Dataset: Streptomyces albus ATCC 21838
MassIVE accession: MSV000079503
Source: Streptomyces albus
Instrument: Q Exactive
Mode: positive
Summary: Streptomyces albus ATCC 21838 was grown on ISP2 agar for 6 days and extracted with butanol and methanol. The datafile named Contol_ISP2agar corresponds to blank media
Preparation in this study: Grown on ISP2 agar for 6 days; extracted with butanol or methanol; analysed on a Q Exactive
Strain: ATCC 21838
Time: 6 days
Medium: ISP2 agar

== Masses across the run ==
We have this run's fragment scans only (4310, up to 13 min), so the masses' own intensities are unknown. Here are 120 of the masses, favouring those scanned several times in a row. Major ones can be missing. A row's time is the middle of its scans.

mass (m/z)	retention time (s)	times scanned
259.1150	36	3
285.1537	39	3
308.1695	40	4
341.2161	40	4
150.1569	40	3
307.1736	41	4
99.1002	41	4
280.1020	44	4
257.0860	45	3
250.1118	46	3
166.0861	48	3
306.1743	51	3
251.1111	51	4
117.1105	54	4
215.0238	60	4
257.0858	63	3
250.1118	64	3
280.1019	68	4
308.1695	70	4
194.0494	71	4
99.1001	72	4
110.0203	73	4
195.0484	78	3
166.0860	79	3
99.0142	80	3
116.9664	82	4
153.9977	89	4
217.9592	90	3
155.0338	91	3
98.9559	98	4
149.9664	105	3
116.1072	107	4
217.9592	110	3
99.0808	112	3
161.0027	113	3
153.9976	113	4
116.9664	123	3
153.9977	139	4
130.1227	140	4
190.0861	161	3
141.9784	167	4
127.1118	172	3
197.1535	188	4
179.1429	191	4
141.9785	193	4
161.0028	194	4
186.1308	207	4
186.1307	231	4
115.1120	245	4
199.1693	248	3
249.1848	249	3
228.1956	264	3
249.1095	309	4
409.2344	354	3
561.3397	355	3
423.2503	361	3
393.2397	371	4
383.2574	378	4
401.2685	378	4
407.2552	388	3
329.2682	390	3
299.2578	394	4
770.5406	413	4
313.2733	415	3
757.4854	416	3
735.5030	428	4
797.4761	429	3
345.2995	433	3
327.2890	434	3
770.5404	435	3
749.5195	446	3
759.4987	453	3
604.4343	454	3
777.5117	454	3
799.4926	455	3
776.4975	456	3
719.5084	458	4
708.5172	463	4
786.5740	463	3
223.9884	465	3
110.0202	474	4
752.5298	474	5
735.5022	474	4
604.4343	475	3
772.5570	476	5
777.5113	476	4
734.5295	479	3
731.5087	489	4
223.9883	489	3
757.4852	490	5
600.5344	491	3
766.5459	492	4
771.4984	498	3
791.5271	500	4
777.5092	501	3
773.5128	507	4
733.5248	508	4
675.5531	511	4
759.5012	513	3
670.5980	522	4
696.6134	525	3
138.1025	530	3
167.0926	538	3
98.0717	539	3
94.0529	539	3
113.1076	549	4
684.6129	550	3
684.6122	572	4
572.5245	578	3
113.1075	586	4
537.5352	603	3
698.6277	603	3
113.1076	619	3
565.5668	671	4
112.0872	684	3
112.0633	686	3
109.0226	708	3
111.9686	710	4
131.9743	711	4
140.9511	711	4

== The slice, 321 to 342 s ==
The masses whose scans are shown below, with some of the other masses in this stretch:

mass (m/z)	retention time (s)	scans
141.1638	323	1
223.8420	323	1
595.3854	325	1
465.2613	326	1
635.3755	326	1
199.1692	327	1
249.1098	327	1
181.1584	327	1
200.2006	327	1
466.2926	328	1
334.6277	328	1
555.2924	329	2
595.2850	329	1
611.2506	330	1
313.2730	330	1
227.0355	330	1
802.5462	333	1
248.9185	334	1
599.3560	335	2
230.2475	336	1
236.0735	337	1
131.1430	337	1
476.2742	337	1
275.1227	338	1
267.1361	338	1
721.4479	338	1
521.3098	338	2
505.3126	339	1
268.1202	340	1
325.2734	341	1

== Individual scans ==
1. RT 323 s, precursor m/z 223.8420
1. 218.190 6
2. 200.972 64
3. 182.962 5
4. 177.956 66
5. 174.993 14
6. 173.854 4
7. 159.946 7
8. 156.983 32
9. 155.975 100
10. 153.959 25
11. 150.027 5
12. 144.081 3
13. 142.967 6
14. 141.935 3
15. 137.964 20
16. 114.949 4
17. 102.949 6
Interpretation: Reads as inorganic or metal-containing ion.

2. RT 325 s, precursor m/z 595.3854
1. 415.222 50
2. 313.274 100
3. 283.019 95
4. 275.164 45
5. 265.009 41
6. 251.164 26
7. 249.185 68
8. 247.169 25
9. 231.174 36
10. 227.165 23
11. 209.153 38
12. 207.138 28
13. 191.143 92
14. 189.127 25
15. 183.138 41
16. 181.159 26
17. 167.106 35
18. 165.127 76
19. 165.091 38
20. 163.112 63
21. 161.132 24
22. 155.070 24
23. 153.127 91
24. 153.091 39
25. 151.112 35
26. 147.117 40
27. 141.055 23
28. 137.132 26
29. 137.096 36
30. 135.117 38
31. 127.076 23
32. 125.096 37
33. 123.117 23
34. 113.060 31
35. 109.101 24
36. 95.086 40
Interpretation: Small ions: 161.132 C12H17+, 147.117 C11H15+, 137.132 C10H17+, 135.117 C10H15+, 127.076 C7H11O2+, 125.096 C8H13O+, 123.117 C9H15+, 113.060 C6H9O2+, 109.101 C8H13+, 95.086 C7H11+. No confident formula. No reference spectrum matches.

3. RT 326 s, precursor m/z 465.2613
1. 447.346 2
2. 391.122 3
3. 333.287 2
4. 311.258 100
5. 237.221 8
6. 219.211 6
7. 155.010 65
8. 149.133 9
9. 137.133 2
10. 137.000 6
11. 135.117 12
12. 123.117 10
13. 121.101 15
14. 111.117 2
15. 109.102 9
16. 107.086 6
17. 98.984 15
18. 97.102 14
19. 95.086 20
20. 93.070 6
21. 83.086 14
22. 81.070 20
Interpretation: Ion formula probably C22H42O8P+.
Fragment ions:
- 311.258 C19H35O3+ loss of C3H7O5P
- 237.221 C16H29O+
- 219.211 C16H27+
- 155.010 C3H8O5P+
- 149.133 C11H17+
- 137.000 C3H6O4P+
- 135.117 C10H15+
- 123.117 C9H15+
- 121.101 C9H13+
- 109.102 C8H13+
- 107.086 C8H11+
- 98.984 H4O4P+
- 97.102 C7H13+
- 95.086 C7H11+
- 93.070 C7H9+
- 83.086 C6H11+
- 81.070 C6H9+

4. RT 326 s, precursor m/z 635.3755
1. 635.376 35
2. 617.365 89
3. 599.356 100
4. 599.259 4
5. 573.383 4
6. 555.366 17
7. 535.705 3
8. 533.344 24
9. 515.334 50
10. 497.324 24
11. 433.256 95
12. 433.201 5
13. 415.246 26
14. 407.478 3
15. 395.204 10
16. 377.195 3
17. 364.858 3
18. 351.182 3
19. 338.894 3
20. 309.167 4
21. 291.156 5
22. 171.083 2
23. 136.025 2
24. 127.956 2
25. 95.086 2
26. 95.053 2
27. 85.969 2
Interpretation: Ion formula probably C33H56NaO10+.
Fragment ions:
- 635.376 C33H56NaO10+ precursor
- 617.365 C33H54NaO9+ loss of H2O
- 555.366 C32H52NaO6+ loss of CH4O4
- 533.344 C29H50NaO7+ loss of C4H6O3
- 515.334 C29H48NaO6+ loss of C4H8O4
- 497.324 C29H46NaO5+ loss of C4H10O5
- 433.256 C23H38NaO6+
- 415.246 C23H36NaO5+
- 395.204 C19H32NaO7+
- 309.167 C15H26NaO5+
- 291.156 C15H24NaO4+

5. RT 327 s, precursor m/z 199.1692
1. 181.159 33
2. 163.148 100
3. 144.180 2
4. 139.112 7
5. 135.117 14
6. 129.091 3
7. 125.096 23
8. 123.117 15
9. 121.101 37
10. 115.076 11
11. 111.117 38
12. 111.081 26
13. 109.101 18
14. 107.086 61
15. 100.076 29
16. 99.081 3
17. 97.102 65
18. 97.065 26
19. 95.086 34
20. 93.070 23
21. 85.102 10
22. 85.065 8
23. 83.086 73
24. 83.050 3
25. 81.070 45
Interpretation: Tentatively 5-Dodecanolide, CCCCCCCC1CCCC(=O)O1 (C12H22O2, [M+H]+). Class: Lactones.
Fragment ions:
- 181.159 C12H21O+ loss of H2O
- 163.148 C12H19+ loss of 2 H2O
- 139.112 C9H15O+ loss of C3H8O
- 135.117 C10H15+
- 125.096 C8H13O+ loss of C4H10O
- 123.117 C9H15+ loss of C3H8O2
- 121.101 C9H13+
- 115.076 C6H11O2+ loss of C6H12
- 111.117 C8H15+ loss of C4H8O2
- 111.081 C7H11O+ loss of C5H12O
- 109.101 C8H13+ loss of C4H10O2
- 107.086 C8H11+
- 97.102 C7H13+ loss of C5H10O2
- 97.065 C6H9O+ loss of C6H14O
- 95.086 C7H11+ loss of C5H12O2
- 93.070 C7H9+
- 85.102 C6H13+ loss of C6H10O2
- 85.065 C5H9O+ loss of C7H14O
- 83.086 C6H11+ loss of C6H12O2
- 81.070 C6H9+ loss of C6H14O2
Structure candidates for C12H22O2 [M+H]+, most likely first:
- 5-Dodecanolide, CCCCCCCC1CCCC(=O)O1 (0.69)
- gamma-Dodecalactone, CCCCCCCCC1CCC(=O)O1 (0.05)
- 7-Hexyloxepan-2-one, CCCCCCC1CCCCC(=O)O1 (0.05)
- something else (0.21)

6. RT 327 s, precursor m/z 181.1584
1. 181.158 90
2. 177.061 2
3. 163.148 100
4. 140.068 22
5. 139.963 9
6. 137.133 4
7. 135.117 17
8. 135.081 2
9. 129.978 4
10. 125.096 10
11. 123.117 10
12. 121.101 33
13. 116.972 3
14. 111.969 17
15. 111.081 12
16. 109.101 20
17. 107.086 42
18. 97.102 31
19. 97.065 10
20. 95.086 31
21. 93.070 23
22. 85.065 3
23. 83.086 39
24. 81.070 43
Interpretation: Elutes with scan 5, and the two masses fit one molecule, C12H22O2, as [M+H]+ there and [M+H-H2O]+ here. So this ion is probably C12H21O+.
Fragment ions:
- 181.158 C12H21O+ precursor
- 163.148 C12H19+ loss of H2O
- 135.117 C10H15+ loss of C2H6O
- 125.096 C8H13O+ loss of C4H8
- 123.117 C9H15+ loss of C3H6O
- 121.101 C9H13+ loss of C3H8O
- 111.081 C7H11O+ loss of C5H10
- 109.101 C8H13+ loss of C4H8O
- 107.086 C8H11+ loss of C4H10O
- 97.102 C7H13+ loss of C5H8O
- 97.065 C6H9O+ loss of C6H12
- 95.086 C7H11+ loss of C5H10O
- 93.070 C7H9+ loss of C5H12O
- 83.086 C6H11+ loss of C6H10O
- 81.070 C6H9+ loss of C6H12O

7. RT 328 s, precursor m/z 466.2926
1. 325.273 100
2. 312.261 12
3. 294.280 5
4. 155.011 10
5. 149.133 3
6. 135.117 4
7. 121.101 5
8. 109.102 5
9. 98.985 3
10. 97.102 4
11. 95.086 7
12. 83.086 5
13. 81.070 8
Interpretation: Level 3: LPE 17:1 | C22H44NO7P | [M+H]+. Double-bond position and branching are not determined.
Fragment ions:
- 325.273 C20H37O3+ loss of C2H8NO4P
- 294.280 C19H36NO+ loss of C3H9O6P
- 155.011 C3H8O5P+
- 135.117 C10H15+
- 121.101 C9H13+
- 109.102 C8H13+
- 97.102 C7H13+
- 95.086 C7H11+
- 83.086 C6H11+
- 81.070 C6H9+

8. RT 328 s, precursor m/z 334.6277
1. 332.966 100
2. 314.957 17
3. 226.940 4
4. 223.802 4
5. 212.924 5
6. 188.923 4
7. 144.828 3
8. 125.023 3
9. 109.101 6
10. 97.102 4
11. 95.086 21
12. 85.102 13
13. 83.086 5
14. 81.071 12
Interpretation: Small ions: 109.101 C8H13+, 95.086 C7H11+, 85.102 C6H13+, 81.071 C6H9+. No confident formula. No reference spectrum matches.

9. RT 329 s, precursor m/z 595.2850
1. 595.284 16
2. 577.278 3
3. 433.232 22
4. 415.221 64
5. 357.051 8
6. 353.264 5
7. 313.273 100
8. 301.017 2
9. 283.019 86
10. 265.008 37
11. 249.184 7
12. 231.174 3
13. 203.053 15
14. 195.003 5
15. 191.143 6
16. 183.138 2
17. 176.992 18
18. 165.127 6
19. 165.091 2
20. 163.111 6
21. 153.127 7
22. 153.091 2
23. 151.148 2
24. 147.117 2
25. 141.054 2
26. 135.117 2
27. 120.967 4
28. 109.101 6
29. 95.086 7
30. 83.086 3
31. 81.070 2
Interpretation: Likely the lipid LPI 16:0 (C25H49O12P, [M+Na]+).
Fragment ions:
- 595.284 C25H49NaO12P+ precursor
- 433.232 C19H39NaO7P+ loss of C6H10O5
- 415.221 C19H37NaO6P+ loss of C6H12O6
- 313.273 C19H37O3+
- 283.019 C6H13NaO9P+
- 265.008 C6H11NaO8P+
- 249.184 C14H26NaO2+
- 203.053 C6H12NaO6+
- 195.003 C3H9NaO6P+
- 191.143 C13H19O+
- 176.992 C3H7NaO5P+
- 165.127 C11H17O+
- 163.111 C11H15O+
- 153.127 C10H17O+
- 109.101 C8H13+
- 95.086 C7H11+

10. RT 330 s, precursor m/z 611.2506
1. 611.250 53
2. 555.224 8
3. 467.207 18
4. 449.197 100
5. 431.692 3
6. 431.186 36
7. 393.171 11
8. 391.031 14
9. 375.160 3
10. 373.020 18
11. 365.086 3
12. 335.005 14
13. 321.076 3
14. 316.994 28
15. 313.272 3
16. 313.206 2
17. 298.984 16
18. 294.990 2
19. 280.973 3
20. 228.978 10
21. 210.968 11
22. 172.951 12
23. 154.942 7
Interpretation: Ranked ion formulas (unconfirmed): C28H44NaO11S+, score 0.08. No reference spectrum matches.

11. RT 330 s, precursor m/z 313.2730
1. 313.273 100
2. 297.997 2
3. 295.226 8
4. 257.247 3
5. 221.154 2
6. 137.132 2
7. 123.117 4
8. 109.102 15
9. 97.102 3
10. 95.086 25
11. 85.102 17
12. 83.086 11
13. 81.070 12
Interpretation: The ion is C19H37O3+. Class: Glycerolipids.
Fragment ions:
- 313.273 C19H37O3+ precursor
- 257.247 C16H33O2+ loss of C3H4O
- 137.132 C10H17+ loss of C9H20O3
- 123.117 C9H15+ loss of C10H22O3
- 109.102 C8H13+
- 97.102 C7H13+
- 95.086 C7H11+
- 85.102 C6H13+
- 83.086 C6H11+
- 81.070 C6H9+

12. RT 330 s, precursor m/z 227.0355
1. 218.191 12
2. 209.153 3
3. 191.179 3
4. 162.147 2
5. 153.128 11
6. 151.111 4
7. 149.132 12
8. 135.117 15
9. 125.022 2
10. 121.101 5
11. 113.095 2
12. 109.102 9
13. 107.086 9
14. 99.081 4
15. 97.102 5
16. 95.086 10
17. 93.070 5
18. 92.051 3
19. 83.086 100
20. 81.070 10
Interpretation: No confident formula. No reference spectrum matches.

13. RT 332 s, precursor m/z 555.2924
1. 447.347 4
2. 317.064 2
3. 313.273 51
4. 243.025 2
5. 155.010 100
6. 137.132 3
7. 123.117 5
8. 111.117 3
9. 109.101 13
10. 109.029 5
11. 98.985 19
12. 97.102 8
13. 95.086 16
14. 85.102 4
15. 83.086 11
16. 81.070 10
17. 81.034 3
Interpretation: Likely the lipid LPI 16:0 (C25H49O12P, [M+H-H2O]+).
Fragment ions:
- 313.273 C19H37O3+
- 155.010 C3H8O5P+
- 123.117 C9H15+
- 109.101 C8H13+
- 109.029 C6H5O2+
- 98.985 H4O4P+
- 97.102 C7H13+
- 95.086 C7H11+
- 85.102 C6H13+
- 83.086 C6H11+
- 81.070 C6H9+

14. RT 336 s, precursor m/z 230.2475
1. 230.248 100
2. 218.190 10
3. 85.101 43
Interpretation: The ion is C14H32NO+.
Fragment ions:
- 230.248 C14H32NO+ precursor
- 85.101 C6H13+ loss of C8H19NO

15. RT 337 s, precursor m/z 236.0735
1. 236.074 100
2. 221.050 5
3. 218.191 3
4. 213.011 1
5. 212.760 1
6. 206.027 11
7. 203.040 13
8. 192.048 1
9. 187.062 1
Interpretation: Ion formula probably C12H14NO2S+.
Fragment ions:
- 236.074 C12H14NO2S+ precursor
- 206.027 C10H8NO2S+ loss of C2H6
- 203.040 C11H9NOS+•
- 192.048 C10H10NOS+ loss of C2H4O

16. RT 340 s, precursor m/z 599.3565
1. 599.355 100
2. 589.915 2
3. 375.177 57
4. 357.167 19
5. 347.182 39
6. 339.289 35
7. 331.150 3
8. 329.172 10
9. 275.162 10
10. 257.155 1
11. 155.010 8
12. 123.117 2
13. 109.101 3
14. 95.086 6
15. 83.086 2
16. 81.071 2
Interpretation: Small ions: 95.086 C7H11+. Ranked ion formulas (unconfirmed): C33H52NaO8+, score 0.17. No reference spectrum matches.

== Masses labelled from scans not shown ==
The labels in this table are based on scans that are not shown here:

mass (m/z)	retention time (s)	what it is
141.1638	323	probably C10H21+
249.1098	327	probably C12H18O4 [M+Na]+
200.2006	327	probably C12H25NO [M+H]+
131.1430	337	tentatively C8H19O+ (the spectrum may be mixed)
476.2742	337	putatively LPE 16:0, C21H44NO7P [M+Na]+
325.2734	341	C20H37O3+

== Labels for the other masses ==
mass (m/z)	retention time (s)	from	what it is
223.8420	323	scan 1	probably an inorganic or metal-containing ion
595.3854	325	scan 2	unknown
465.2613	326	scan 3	tentatively C22H42O8P+
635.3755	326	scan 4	tentatively C33H56NaO10+
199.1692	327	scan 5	tentatively 5-Dodecanolide, C12H22O2 [M+H]+
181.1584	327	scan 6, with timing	probably [M+H-H2O]+ of the molecule that gives 199.1692 (tentatively 5-Dodecanolide)
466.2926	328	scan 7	LPE 17:1, C22H44NO7P [M+H]+
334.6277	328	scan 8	unknown
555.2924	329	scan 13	likely LPI 16:0, C25H49O12P [M+H-H2O]+
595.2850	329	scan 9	likely LPI 16:0, C25H49O12P [M+Na]+
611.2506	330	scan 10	unknown
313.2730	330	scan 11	C19H37O3+
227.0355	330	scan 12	unknown
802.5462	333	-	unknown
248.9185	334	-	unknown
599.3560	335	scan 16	unknown
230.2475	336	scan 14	C14H32NO+
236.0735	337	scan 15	tentatively C12H14NO2S+
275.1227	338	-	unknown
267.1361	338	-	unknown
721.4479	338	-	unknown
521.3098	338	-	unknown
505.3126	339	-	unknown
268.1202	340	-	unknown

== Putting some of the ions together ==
- At 327 s, 2 masses probably come from one molecule, tentatively 5-Dodecanolide (C12H22O2): 199.1692 [M+H]+ and 181.1584 [M+H-H2O]+.